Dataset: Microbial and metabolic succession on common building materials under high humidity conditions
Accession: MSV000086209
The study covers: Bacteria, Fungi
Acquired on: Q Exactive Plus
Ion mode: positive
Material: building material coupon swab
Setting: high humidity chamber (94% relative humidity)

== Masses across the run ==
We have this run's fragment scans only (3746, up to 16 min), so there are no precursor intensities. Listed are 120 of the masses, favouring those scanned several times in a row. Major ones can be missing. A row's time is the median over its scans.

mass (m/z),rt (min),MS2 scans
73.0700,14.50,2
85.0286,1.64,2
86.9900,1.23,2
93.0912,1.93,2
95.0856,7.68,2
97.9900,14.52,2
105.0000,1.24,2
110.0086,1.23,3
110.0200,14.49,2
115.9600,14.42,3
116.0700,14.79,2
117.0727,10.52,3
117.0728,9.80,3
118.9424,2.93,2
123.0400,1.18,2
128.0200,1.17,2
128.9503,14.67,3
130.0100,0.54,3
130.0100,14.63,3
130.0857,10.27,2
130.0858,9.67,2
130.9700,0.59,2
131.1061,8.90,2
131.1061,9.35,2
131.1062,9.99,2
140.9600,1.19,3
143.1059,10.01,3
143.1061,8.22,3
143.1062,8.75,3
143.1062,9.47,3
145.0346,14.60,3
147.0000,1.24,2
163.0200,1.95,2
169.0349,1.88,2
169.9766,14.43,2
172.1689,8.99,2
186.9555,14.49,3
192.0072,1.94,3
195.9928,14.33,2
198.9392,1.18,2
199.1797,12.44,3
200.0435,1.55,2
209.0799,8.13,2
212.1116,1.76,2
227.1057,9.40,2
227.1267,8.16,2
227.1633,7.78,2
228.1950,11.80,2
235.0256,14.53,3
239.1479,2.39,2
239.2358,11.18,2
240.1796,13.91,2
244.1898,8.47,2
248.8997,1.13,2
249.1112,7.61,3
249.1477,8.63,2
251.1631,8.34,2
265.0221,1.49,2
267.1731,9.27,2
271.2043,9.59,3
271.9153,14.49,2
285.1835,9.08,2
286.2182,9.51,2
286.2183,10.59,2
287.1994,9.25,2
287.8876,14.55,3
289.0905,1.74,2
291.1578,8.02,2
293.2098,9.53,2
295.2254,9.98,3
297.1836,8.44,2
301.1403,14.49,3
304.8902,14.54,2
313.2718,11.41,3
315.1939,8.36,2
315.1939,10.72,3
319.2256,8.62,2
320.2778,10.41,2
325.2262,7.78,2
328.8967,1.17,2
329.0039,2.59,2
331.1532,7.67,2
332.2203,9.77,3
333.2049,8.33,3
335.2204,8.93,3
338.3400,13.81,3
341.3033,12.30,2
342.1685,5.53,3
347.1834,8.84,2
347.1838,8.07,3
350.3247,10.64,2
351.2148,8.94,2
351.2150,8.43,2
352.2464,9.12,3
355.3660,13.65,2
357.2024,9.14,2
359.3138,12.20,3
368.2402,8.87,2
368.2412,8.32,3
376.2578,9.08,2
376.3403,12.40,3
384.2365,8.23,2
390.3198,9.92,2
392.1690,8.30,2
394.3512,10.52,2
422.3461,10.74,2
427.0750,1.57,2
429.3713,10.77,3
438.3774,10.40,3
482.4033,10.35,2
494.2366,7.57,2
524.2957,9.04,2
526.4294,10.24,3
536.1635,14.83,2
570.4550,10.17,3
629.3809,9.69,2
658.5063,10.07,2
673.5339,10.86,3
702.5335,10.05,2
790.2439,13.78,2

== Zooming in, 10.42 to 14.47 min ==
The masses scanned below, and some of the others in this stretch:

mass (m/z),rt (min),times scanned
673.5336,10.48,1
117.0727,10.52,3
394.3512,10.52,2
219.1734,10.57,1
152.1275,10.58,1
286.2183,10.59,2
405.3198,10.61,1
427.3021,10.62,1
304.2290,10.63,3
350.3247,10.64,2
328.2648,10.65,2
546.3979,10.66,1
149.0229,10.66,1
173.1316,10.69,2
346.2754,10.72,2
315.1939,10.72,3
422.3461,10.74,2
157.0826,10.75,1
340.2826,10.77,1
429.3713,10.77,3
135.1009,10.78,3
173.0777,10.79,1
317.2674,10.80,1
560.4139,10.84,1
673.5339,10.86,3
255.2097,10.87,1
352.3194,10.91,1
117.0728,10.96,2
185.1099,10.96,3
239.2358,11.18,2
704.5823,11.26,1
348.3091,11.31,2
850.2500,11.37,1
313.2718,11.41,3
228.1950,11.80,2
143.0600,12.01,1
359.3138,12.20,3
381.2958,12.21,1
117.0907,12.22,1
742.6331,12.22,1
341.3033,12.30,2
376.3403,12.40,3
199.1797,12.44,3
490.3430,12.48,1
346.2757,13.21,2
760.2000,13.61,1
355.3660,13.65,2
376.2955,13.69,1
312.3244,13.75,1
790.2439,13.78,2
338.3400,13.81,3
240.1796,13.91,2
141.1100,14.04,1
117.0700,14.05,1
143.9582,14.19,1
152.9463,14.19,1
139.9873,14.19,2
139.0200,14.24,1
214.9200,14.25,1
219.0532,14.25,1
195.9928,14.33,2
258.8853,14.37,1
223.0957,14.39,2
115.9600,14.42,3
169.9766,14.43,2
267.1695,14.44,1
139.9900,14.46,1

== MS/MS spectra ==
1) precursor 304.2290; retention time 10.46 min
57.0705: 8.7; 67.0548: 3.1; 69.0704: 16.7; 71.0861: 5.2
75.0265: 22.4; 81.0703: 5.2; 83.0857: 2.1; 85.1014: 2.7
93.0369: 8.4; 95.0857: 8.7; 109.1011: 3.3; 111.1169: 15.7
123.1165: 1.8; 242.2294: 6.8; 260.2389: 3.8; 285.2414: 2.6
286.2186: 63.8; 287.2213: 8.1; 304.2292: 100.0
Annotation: Losses from the precursor: H2O to 286.2186. Tentative formulas, best first: C16H34NO2S+, score 0.63. Top candidate: [M+H]+ of C16H33NO2S. Under C16H34NO2S+: fragment formulas: 286.2186 C16H32NOS+, 260.2389 C15H34NS+, 111.1169 C8H15+, 109.1011 C8H13+, 95.0857 C7H11+, 93.0369 C3H9OS+, 85.1014 C6H13+, 81.0703 C6H9+, 75.0265 C3H7S+, 71.0861 C5H11+, 69.0704 C5H9+, 67.0548 C5H7+, 57.0705 C4H9+.

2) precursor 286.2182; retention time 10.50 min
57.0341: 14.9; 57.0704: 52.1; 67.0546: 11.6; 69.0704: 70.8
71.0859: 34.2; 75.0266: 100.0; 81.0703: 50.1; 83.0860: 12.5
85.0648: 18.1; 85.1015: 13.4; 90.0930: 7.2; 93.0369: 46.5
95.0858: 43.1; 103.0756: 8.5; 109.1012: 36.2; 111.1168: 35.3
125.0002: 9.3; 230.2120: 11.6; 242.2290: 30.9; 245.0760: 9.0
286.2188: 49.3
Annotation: Tentative formulas, best first: C16H32NOS+, score 0.78. Top candidate: [M+H]+ of C16H31NOS. Under C16H32NOS+: peaks explained: 111.1168 C8H15+, 109.1012 C8H13+, 95.0858 C7H11+, 93.0369 C3H9OS+, 85.1015 C6H13+, 85.0648 C5H9O+, 83.0860 C6H11+, 81.0703 C6H9+, 75.0266 C3H7S+, 71.0859 C5H11+, 69.0704 C5H9+, 67.0546 C5H7+, 57.0704 C4H9+, 57.0341 C3H5O+.

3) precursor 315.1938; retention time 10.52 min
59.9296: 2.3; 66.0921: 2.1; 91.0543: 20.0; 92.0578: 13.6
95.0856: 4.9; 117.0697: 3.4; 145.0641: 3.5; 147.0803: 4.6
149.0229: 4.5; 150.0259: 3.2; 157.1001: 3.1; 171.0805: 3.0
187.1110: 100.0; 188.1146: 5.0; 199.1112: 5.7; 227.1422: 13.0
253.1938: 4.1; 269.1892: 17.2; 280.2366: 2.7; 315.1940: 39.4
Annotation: Formula C20H26O3, ion [M+H]+. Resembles 1,4a-dimethyl-9-oxo-7-propan-2-yl-3,4,10,10a-tetrahydro-2H-phenanthrene-1-carboxylic acid (CC(C)c1ccc2c(c1)C(=O)CC1C(C)(C(=O)O)CCCC21C) but not peak for peak; possibly an isomer.
Assigned peaks: 145.0641 = C10H9O+ | 147.0803 = C10H11O+ | 171.0805 = C12H11O+ | 187.1110 = C13H15O+ | 199.1112 = C14H15O+ | 227.1422 = C16H19O+ loss of C4H8O2 | 269.1892 = C19H25O+ loss of CH2O2 | 315.1940 = C20H27O3+ (precursor)

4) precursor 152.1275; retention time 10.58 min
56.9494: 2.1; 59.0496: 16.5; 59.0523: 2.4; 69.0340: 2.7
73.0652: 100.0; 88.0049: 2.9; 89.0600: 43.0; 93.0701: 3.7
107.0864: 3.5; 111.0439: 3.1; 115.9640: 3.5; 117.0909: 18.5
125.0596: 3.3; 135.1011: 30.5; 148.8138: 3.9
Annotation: [M+NH4]+ of C6H14O3, probably 2-(2-Ethoxyethoxy)ethanol, CCOCCOCCO. Class: Organooxygen compounds.
Chance of each structure for C6H14O3 [M+NH4]+: 2-(2-Ethoxyethoxy)ethanol, CCOCCOCCO 0.80 | something else 0.20
Assigned peaks: 59.0496 = C3H7O+ | 73.0652 = C4H9O+ (*CCOCC) | 89.0600 = C4H9O2+ | 117.0909 = C6H13O2+ loss of H2O + NH3 | 135.1011 = C6H15O3+ loss of NH3

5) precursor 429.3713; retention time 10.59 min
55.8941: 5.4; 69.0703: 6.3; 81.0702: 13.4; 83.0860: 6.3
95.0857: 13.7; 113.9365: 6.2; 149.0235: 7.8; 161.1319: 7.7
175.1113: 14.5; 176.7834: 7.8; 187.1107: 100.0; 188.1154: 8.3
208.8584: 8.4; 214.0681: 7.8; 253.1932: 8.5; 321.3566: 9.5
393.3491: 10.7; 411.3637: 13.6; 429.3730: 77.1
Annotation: Ion C29H49O2+, likely [M+H]+ of C29H48O2; structure open.
Chance of each structure for C29H48O2 [M+H]+: CCC(CCC(C)C1CCC2C3C(=O)C=C4CC(O)CCC4(C)C3CCC12C)C(C)C 0.32 | CCC(CCC(C)C1CCC2C3=CC(O)C4CC(O)CCC4(C)C3=CCC21C)C(C)C 0.07 | CC(C)CCCC(C)C1CCC2(C)C3=C(CCC12C)C1(C)CCC(O)C(C)C1CC3=O 0.05 | CCC(CCC(C)C1CCC2C3C(C=O)=C4CC(O)CCC4(C)C3CCC12C)C(C)C 0.04 | Cc1c(C)c2c(c(C)c1O)C=CC(C)(CCCC(C)CCCC(C)CCCC(C)C)O2 0.04 | something else 0.48
Assigned peaks: 69.0703 = C5H9+ | 81.0702 = C6H9+ | 83.0860 = C6H11+ | 95.0857 = C7H11+ | 161.1319 = C12H17+ | 175.1113 = C12H15O+ | 187.1107 = C13H15O+ | 393.3491 = C29H45+ loss of 2 H2O | 429.3730 = C29H49O2+ (precursor)

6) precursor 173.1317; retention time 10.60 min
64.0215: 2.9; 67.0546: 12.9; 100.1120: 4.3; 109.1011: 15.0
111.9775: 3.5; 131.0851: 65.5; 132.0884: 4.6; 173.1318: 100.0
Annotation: Composition C13H17+; not identified further.
Assigned peaks: 67.0546 = C5H7+ | 109.1011 = C8H13+ loss of C5H4 | 131.0851 = C10H11+ loss of C3H6 | 173.1318 = C13H17+ (precursor)

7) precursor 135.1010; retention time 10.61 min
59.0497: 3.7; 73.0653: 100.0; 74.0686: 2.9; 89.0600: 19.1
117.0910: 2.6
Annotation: Composition C6H15O3+; not identified further. Class: Organooxygen compounds.
Assigned peaks: 73.0653 = C4H9O+ loss of C2H6O2 | 89.0600 = C4H9O2+ loss of C2H6O

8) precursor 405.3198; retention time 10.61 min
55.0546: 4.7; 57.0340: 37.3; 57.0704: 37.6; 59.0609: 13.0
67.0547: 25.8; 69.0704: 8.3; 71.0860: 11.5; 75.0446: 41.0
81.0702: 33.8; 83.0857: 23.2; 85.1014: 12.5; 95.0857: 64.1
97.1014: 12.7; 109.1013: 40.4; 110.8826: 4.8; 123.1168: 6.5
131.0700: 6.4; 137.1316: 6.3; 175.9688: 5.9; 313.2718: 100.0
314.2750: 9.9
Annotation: Tentatively [3-(2,3-dihydroxypropoxy)-2-hydroxypropyl] hexadecanoate, CCCCCCCCCCCCCCCC(=O)OCC(O)COCC(O)CO or a related isomer (C22H44O6, [M+H]+). Class: Glycerolipids.
Chance of each structure for C22H44O6 [M+H]+: [3-(2,3-dihydroxypropoxy)-2-hydroxypropyl] hexadecanoate, CCCCCCCCCCCCCCCC(=O)OCC(O)COCC(O)CO 0.34 | [2-(2,3-dihydroxypropoxy)-3-hydroxypropyl] hexadecanoate, CCCCCCCCCCCCCCCC(=O)OCC(CO)OCC(O)CO 0.06 | CCCCCCCCCCCCCCCC(=O)OC(CO)COCC(O)CO (in silico) 0.03 | something else 0.57
Assigned peaks: 55.0546 = C4H7+ | 57.0340 = C3H5O+ | 57.0704 = C4H9+ | 67.0547 = C5H7+ | 69.0704 = C5H9+ | 71.0860 = C5H11+ | 75.0446 = C3H7O2+ | 81.0702 = C6H9+ | 83.0857 = C6H11+ | 85.1014 = C6H13+ | 95.0857 = C7H11+ | 97.1014 = C7H13+ | 109.1013 = C8H13+ | 123.1168 = C9H15+ | 131.0700 = C6H11O3+ | 137.1316 = C10H17+ | 313.2718 = C19H37O3+ loss of C3H8O3

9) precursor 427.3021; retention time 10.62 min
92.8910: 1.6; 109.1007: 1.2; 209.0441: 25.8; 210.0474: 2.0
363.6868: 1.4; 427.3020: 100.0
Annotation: Elutes with scan 8, and together they fit one molecule, C22H44O6, as [M+H]+ there and [M+Na]+ here. The ion is then C22H44NaO6+.

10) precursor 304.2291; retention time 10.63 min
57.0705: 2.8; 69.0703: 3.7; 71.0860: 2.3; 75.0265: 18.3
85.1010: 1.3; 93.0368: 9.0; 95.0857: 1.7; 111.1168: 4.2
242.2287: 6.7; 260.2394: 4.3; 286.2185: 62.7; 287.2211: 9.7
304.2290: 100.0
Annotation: Losses from the precursor: H2O to 286.2185. Tentative formulas, best first: C16H34NO2S+, score 0.57. Top candidate: [M+H]+ of C16H33NO2S. Under C16H34NO2S+: assigned product ions: 286.2185 C16H32NOS+, 260.2394 C15H34NS+, 111.1168 C8H15+, 93.0368 C3H9OS+, 75.0265 C3H7S+, 69.0703 C5H9+, 57.0705 C4H9+.

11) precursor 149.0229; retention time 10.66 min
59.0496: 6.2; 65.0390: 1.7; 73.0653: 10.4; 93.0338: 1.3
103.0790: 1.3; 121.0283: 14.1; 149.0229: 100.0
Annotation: Composition C8H5O3+; not identified further.

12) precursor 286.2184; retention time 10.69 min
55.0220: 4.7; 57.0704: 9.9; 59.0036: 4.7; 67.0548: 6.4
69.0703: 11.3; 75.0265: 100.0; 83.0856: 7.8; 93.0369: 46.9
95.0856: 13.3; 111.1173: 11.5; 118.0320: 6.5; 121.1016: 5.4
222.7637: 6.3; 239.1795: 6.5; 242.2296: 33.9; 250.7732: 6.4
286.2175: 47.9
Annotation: Losses from the precursor: CO2 to 242.2296. Low-mass fragments fit 121.1016 C9H13+, 111.1173 C8H15+, 95.0856 C7H11+, 83.0856 C6H11+, 69.0703 C5H9+, 67.0548 C5H7+, 57.0704 C4H9+.

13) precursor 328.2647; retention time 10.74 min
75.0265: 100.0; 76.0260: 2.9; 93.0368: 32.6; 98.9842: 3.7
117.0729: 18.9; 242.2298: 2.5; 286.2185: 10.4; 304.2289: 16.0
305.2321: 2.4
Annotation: Losses from the precursor: C3H6 to 286.2185. Tentative formulas, best first: C19H38NOS+, score 0.33.

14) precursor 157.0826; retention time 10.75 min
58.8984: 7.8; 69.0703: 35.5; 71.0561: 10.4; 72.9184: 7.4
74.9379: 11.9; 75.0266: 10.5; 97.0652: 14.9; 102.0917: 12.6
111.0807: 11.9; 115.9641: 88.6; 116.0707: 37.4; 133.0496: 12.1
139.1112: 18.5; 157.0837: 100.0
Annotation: Ion formula probably C6H14NaO3+. This ion alone may not settle the call. Much of the strong signal is not assigned to this ion.

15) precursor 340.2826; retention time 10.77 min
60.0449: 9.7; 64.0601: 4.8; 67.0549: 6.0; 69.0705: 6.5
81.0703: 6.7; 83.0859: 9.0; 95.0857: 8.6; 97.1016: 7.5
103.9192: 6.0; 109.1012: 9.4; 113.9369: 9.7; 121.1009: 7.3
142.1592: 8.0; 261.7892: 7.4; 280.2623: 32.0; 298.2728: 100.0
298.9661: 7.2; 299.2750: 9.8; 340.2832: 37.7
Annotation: Composition C20H38NO3+; not identified further.
Assigned peaks: 60.0449 = C2H6NO+ | 67.0549 = C5H7+ | 69.0705 = C5H9+ | 81.0703 = C6H9+ | 83.0859 = C6H11+ | 95.0857 = C7H11+ | 97.1016 = C7H13+ | 109.1012 = C8H13+ | 121.1009 = C9H13+ | 142.1592 = C9H20N+ | 280.2623 = C18H34NO+ loss of C2H4O2 | 298.2728 = C18H36NO2+ loss of C2H2O | 340.2832 = C20H38NO3+ (precursor)

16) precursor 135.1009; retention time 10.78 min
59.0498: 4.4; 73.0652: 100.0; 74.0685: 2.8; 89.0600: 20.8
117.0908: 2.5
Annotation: [M+H]+ of C6H14O3, probably 2-(2-Ethoxyethoxy)ethanol, CCOCCOCCO.
Chance of each structure for C6H14O3 [M+H]+: 2-(2-Ethoxyethoxy)ethanol, CCOCCOCCO 0.80 | something else 0.20
Assigned peaks: 59.0498 = C3H7O+ loss of C3H8O2 | 73.0652 = C4H9O+ (*CCOCC) | 89.0600 = C4H9O2+ loss of C2H6O

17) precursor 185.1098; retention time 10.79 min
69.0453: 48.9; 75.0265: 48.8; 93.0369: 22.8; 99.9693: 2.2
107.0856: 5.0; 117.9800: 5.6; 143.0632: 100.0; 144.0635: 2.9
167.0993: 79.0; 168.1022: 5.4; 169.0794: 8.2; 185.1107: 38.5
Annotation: Losses from the precursor: H2O to 167.0993, C3H6 to 143.0632. Low-mass fragments fit 69.0453 C3H5N2+.

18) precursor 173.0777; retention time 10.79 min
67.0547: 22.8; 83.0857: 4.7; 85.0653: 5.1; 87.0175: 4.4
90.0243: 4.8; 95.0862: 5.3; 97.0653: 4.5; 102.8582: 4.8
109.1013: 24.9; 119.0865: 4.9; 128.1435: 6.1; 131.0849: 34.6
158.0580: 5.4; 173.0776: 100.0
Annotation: Ion formula probably C6H14NaO4+. The call may need more than this one scan.

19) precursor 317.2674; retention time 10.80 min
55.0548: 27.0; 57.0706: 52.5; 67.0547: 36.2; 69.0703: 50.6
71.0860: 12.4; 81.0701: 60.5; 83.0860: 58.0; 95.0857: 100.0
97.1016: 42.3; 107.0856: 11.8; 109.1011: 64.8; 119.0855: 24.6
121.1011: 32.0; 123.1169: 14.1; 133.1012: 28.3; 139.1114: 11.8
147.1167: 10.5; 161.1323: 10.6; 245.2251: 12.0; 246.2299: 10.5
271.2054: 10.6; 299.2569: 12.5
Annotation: Composition C18H37O4+; not identified further. This ion alone may not settle the call.
Assigned peaks: 55.0548 = C4H7+ | 57.0706 = C4H9+ | 67.0547 = C5H7+ | 69.0703 = C5H9+ | 71.0860 = C5H11+ | 81.0701 = C6H9+ | 83.0860 = C6H11+ | 95.0857 = C7H11+ | 97.1016 = C7H13+ | 107.0856 = C8H11+ | 109.1011 = C8H13+ | 119.0855 = C9H11+ | 121.1011 = C9H13+ | 123.1169 = C9H15+ | 133.1012 = C10H13+ | 139.1114 = C9H15O+ | 147.1167 = C11H15+ | 161.1323 = C12H17+ | 245.2251 = C18H29+ | 299.2569 = C18H35O3+ loss of H2O

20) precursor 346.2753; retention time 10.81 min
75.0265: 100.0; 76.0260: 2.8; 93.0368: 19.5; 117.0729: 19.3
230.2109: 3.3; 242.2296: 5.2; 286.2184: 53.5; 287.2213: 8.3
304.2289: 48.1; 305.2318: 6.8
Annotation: Losses from the precursor: C3H6 to 304.2289. Tentative formulas, best first: C19H40NO2S+, score 0.11.

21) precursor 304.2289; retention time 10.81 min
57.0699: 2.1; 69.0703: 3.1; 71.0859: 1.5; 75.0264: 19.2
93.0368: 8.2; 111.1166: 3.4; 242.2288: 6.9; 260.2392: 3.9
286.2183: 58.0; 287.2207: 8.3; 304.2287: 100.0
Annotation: Losses from the precursor: H2O to 286.2183. Tentative formulas, best first: C16H34NO2S+, score 0.54. Top candidate: [M+H]+ of C16H33NO2S. Under C16H34NO2S+: fragment formulas: 286.2183 C16H32NOS+, 260.2392 C15H34NS+, 111.1166 C8H15+, 93.0368 C3H9OS+, 75.0264 C3H7S+, 69.0703 C5H9+.

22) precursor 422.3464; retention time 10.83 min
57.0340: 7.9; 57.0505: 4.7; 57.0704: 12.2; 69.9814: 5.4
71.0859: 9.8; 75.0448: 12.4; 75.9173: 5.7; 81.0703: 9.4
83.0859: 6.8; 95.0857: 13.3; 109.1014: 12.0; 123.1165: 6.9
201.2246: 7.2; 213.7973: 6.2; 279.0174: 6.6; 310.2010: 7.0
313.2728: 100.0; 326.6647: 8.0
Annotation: Tentatively [3-(2,3-dihydroxypropoxy)-2-hydroxypropyl] hexadecanoate, CCCCCCCCCCCCCCCC(=O)OCC(O)COCC(O)CO or a related isomer (C22H44O6, [M+NH4]+). Class: Glycerolipids.
Chance of each structure for C22H44O6 [M+NH4]+: [3-(2,3-dihydroxypropoxy)-2-hydroxypropyl] hexadecanoate, CCCCCCCCCCCCCCCC(=O)OCC(O)COCC(O)CO 0.42 | CC(C)CCCCCCCCCCCCC(=O)OCC(O)COCC(O)CO 0.05 | CCCCCCCCCCCCCCCC(=O)OC(CO)COCC(O)CO (in silico) 0.05 | [2-(2,3-dihydroxypropoxy)-3-hydroxypropyl] hexadecanoate, CCCCCCCCCCCCCCCC(=O)OCC(CO)OCC(O)CO 0.04 | something else 0.44
Assigned peaks: 57.0340 = C3H5O+ | 57.0704 = C4H9+ | 71.0859 = C5H11+ | 75.0448 = C3H7O2+ | 81.0703 = C6H9+ | 83.0859 = C6H11+ | 95.0857 = C7H11+ | 109.1014 = C8H13+ | 123.1165 = C9H15+ | 313.2728 = C19H37O3+

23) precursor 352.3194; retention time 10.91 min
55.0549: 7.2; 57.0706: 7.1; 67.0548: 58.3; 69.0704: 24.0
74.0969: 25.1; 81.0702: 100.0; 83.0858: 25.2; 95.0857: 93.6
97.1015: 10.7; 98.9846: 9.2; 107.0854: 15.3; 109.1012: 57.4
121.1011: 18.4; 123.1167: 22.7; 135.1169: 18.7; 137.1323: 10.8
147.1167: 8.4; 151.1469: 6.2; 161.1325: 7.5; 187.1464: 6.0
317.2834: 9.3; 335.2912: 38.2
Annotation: Composition C22H42NO2+; not identified further. Class: Fatty Acyls.
Assigned peaks: 55.0549 = C4H7+ | 57.0706 = C4H9+ | 67.0548 = C5H7+ | 69.0704 = C5H9+ | 81.0702 = C6H9+ | 83.0858 = C6H11+ | 95.0857 = C7H11+ | 97.1015 = C7H13+ | 107.0854 = C8H11+ | 109.1012 = C8H13+ | 121.1011 = C9H13+ | 123.1167 = C9H15+ | 135.1169 = C10H15+ | 137.1323 = C10H17+ | 147.1167 = C11H15+ | 151.1469 = C11H19+ | 161.1325 = C12H17+ | 317.2834 = C22H37O+ loss of H2O + NH3

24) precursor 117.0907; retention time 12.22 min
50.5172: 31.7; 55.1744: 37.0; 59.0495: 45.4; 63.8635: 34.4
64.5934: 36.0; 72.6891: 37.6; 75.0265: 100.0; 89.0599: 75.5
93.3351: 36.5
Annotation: Ion C6H13O2+, likely [M+H]+ of C6H12O2; structure open. Much of the strong signal is not assigned to this ion.

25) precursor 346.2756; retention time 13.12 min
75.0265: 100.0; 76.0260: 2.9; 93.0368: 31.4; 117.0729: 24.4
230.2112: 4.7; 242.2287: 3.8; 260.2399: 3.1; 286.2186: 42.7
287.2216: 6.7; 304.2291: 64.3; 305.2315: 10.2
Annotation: Formula only (level 4): C19H39NO2S, [M+H]+.
Assigned peaks: 75.0265 = C3H7S+ | 93.0368 = C3H9OS+ | 117.0729 = C6H13S+ | 230.2112 = C13H28NO2+ | 286.2186 = C16H32NOS+ loss of C3H8O | 304.2291 = C16H34NO2S+ loss of C3H6

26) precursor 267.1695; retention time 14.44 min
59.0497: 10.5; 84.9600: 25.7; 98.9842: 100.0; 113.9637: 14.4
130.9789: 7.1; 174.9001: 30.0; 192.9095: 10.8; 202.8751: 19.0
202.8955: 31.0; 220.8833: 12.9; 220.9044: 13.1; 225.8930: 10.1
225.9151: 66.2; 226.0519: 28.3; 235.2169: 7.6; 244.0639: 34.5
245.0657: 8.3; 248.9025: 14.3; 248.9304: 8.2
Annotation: Ion C12H28O4P+, likely [M+H]+ of C12H27O4P; structure open. Much of the strong signal is not assigned to this ion.

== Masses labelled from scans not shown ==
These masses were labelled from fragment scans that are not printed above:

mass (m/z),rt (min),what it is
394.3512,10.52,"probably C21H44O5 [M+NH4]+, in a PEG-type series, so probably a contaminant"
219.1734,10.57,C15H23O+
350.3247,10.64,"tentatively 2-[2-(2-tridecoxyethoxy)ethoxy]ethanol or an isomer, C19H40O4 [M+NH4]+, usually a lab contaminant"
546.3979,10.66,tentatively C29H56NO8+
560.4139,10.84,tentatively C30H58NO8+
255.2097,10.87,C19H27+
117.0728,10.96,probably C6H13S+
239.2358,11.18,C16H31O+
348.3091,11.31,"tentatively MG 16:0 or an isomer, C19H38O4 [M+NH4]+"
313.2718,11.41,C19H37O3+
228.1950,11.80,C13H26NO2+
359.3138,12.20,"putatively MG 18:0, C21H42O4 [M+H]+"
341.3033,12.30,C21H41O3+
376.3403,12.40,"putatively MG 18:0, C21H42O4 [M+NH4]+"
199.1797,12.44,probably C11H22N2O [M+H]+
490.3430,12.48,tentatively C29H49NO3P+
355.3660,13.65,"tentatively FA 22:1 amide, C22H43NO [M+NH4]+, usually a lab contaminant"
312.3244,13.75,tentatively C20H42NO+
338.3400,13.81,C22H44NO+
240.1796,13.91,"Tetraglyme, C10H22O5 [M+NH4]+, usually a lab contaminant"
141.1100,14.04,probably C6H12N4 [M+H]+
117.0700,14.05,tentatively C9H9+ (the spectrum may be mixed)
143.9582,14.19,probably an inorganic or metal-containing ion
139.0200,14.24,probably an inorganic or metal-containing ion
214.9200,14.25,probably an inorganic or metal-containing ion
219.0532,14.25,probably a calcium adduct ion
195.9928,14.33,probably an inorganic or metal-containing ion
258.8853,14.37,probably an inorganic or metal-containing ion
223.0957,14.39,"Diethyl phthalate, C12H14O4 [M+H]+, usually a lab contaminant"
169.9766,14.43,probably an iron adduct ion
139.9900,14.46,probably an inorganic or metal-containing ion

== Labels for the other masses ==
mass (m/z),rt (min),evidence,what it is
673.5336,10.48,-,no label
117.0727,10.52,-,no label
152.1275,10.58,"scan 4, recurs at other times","likely 2-(2-Ethoxyethoxy)ethanol, C6H14O3 [M+NH4]+, usually a lab contaminant (perhaps background, or a peak's tail)"
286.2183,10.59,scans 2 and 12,no label
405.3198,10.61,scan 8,"tentatively [3-(2,3-dihydroxypropoxy)-2-hydroxypropyl] hexadecanoate or an isomer, C22H44O6 [M+H]+, usually a lab contaminant"
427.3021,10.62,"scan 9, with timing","probably [M+Na]+ of the molecule that gives 405.3198 (C22H44O6), usually a lab contaminant"
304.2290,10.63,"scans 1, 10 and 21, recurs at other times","no label (perhaps background, or a peak's tail)"
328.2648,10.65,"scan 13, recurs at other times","no label (perhaps background, or a peak's tail)"
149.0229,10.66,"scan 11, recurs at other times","probably C8H5O3+ (perhaps background, or a peak's tail)"
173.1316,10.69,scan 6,C13H17+
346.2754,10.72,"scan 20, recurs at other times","no label (perhaps background, or a peak's tail)"
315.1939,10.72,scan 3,"tentatively 1,4a-dimethyl-9-oxo-7-propan-2-yl-3,4,10,10a-tetrahydro-2H-phenanthrene-1-carboxylic acid or an isomer, C20H26O3 [M+H]+"
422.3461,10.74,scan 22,"tentatively [3-(2,3-dihydroxypropoxy)-2-hydroxypropyl] hexadecanoate or an isomer, C22H44O6 [M+NH4]+, usually a lab contaminant"
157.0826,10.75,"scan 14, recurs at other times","tentatively C6H14NaO3+ (the spectrum may be mixed) (perhaps background, or a peak's tail)"
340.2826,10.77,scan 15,C20H38NO3+
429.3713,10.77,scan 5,probably C29H48O2 [M+H]+
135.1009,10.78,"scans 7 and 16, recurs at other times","likely 2-(2-Ethoxyethoxy)ethanol, C6H14O3 [M+H]+, usually a lab contaminant (perhaps background, or a peak's tail)"
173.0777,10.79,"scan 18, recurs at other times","tentatively C6H14NaO4+ (perhaps background, or a peak's tail)"
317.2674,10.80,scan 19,probably C18H37O4+
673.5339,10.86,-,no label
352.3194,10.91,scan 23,C22H42NO2+
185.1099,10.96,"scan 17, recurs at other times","no label (perhaps background, or a peak's tail)"
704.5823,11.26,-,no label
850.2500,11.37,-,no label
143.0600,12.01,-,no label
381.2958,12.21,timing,probably [M+Na]+ of the molecule that gives 359.3138 (putatively MG 18:0)
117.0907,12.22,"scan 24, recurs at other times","probably C6H12O2 [M+H]+ (the spectrum may be mixed) (perhaps background, or a peak's tail)"
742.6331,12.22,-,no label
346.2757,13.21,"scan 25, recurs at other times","probably C19H39NO2S [M+H]+ (perhaps background, or a peak's tail)"
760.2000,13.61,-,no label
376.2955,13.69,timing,"probably [M+K]+ of the molecule that gives 355.3660 (tentatively FA 22:1 amide), usually a lab contaminant"
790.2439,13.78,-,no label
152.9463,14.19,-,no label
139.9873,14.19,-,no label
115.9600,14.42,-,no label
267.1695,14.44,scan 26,probably C12H27O4P [M+H]+ (the spectrum may be mixed)

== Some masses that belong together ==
- At 10.61 min, 2 masses probably come from one molecule, tentatively [3-(2,3-dihydroxypropoxy)-2-hydroxypropyl] hexadecanoate or an isomer (C22H44O6), usually a lab contaminant: 405.3198 [M+H]+ and 427.3021 [M+Na]+.
- At 12.20 min, 2 masses probably come from one molecule, putatively MG 18:0 (C21H42O4): 359.3138 [M+H]+ and 381.2958 [M+Na]+.
- At 13.65 min, 2 masses probably come from one molecule, tentatively FA 22:1 amide (C22H43NO), usually a lab contaminant: 355.3660 [M+NH4]+ and 376.2955 [M+K]+.